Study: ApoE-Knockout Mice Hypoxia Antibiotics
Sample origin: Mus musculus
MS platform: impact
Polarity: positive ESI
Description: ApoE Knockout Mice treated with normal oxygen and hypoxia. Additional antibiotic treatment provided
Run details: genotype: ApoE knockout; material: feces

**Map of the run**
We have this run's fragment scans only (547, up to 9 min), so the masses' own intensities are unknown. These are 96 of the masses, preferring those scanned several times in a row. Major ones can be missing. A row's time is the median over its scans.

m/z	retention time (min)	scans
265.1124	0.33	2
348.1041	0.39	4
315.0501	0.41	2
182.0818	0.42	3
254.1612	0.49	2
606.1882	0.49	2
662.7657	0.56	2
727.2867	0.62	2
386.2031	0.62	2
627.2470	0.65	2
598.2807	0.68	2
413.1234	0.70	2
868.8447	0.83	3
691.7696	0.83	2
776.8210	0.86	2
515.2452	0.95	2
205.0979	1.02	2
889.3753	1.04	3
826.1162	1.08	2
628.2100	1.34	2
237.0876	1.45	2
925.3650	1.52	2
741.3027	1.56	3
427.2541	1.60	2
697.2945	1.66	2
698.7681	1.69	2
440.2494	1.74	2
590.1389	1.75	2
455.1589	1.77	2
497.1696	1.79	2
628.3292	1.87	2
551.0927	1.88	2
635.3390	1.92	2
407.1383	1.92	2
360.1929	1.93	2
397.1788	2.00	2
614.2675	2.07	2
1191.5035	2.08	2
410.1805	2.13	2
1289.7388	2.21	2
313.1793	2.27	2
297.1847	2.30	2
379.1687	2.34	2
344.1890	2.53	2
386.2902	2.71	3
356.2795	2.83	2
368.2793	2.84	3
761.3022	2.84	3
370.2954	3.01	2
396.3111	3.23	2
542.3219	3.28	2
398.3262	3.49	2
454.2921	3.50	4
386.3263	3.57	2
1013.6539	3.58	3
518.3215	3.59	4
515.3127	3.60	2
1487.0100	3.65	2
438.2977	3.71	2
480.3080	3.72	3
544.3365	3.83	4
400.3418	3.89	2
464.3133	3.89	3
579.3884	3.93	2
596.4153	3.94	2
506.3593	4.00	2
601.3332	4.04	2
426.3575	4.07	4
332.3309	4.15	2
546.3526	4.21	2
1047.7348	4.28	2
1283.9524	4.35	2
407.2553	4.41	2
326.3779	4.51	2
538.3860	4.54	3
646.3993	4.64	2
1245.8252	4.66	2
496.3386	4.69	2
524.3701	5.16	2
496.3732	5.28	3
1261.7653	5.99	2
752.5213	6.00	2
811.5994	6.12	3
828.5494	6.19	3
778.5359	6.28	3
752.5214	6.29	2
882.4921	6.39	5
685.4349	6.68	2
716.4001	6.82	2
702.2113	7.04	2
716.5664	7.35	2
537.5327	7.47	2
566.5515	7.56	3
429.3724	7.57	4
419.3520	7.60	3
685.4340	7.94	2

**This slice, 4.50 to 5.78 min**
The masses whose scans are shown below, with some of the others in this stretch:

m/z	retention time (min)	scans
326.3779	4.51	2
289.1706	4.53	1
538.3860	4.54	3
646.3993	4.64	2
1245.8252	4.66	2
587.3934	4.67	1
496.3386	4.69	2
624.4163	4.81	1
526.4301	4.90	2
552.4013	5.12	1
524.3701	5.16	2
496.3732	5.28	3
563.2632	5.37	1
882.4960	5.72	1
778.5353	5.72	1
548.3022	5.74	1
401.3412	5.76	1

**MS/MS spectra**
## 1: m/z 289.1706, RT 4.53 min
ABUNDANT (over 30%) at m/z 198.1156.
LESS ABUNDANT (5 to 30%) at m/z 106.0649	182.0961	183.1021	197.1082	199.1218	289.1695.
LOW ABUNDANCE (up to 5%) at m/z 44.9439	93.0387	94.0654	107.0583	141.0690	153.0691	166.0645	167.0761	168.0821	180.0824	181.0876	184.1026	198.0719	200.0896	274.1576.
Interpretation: Tentatively DTPD, Cc1ccccc1Nc1ccc(Nc2ccccc2C)cc1 (C20H20N2, [M+H]+). Likely class: Benzene and substituted derivatives.
Peak assignments:
289.1695: C20H21N2+ (precursor)
198.1156: C13H14N2+•
197.1082: C13H13N2+ (loss of C7H8)
182.0961: C13H12N+
106.0649: C7H8N+
Ranked candidates for C20H20N2 [M+H]+:
DTPD, Cc1ccccc1Nc1ccc(Nc2ccccc2C)cc1, p=67%
1-N,4-N-bis(4-methylphenyl)benzene-1,4-diamine, Cc1ccc(Nc2ccc(Nc3ccc(C)cc3)cc2)cc1, p=8%
1-N,4-N-bis(3-methylphenyl)benzene-1,4-diamine, Cc1cccc(Nc2ccc(Nc3cccc(C)c3)cc2)c1, p=3%
something else, p=22%

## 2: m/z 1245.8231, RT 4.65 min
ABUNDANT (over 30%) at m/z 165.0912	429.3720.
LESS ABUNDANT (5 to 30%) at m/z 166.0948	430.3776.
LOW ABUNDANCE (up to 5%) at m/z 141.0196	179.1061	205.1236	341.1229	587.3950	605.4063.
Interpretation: Tentative composition C70H117O18+. Likely class: Prenol lipids.
Peak assignments:
429.3720: C29H49O2+
341.1229: C16H21O8+
179.1061: C11H15O2+
165.0912: C10H13O2+

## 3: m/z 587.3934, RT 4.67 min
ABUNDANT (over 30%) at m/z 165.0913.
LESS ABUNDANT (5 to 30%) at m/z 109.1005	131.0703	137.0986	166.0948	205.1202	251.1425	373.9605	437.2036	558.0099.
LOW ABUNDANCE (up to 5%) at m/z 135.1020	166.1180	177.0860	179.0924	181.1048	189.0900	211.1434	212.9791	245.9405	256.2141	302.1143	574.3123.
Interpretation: Tentative composition C35H55O7+. Likely class: Prenol lipids.
Peak assignments:
251.1425: C18H19O+
189.0900: C12H13O2+
165.0913: C10H13O2+
135.1020: C6H15O3+
131.0703: C6H11O3+
109.1005: C8H13+

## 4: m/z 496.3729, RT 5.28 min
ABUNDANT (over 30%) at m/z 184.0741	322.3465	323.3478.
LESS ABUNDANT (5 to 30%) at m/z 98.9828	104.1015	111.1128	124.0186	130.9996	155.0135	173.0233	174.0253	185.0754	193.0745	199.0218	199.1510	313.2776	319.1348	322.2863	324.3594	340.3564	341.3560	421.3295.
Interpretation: Tentative composition C25H55NO6P+.

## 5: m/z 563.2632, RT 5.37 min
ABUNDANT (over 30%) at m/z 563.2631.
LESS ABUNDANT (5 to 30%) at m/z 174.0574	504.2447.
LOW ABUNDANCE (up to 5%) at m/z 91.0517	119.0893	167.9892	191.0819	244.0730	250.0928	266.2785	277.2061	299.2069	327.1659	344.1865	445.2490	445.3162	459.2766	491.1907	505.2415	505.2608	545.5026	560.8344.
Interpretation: Tentative composition C34H35N4O4+. A better scan would help confirm this.

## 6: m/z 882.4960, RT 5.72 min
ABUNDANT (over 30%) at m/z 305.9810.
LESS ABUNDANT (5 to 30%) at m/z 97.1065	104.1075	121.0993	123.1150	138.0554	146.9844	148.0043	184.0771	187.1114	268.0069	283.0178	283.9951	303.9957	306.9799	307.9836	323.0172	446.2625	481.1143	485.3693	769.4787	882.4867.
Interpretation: Low-mass fragments fit 138.0554 C7H8NO2+, 104.1075 C5H14NO+. Often a marker: 104.1075 (choline); isomers are possible.

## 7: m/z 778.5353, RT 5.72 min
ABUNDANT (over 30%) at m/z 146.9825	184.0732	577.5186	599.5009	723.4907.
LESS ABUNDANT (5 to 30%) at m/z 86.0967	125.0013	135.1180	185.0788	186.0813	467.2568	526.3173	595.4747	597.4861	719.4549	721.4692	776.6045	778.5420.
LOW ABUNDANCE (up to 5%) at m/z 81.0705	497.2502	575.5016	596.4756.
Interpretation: Tentative composition C42H78NNaO8P+.
Peak assignments:
778.5420: C42H78NNaO8P+ (precursor)
595.4747: C39H63O4+
467.2568: C25H40O6P+
146.9825: C2H5NaO4P+
86.0967: C5H12N+
81.0705: C6H9+

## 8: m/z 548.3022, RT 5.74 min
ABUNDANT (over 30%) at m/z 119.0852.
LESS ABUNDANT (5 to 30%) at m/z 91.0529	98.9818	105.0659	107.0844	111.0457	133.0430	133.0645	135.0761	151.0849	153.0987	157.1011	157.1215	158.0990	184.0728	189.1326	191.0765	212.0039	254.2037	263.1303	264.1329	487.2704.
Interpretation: Tentative composition C34H38N5O2+.
Peak assignments:
157.1215: C9H17O2+
157.1011: C12H13+
133.0645: C9H9O+
119.0852: C9H11+
107.0844: C8H11+
105.0659: C3H9N2O2+
91.0529: C7H7+

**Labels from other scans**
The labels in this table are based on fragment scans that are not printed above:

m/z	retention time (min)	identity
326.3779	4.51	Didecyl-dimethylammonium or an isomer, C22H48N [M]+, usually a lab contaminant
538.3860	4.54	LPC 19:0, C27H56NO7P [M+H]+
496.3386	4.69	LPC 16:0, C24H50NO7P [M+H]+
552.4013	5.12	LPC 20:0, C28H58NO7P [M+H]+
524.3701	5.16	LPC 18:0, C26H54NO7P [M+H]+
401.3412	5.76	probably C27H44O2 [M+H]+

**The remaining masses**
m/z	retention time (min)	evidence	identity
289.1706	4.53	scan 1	tentatively DTPD, C20H20N2 [M+H]+, usually a lab contaminant
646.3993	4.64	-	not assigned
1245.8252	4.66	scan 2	tentatively C70H117O18+
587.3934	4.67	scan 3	tentatively C35H55O7+
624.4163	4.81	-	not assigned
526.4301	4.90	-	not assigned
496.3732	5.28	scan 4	tentatively C25H55NO6P+
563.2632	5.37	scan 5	tentatively C34H35N4O4+
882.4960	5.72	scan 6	not assigned
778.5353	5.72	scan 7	tentatively C42H78NNaO8P+
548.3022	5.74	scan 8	tentatively C34H38N5O2+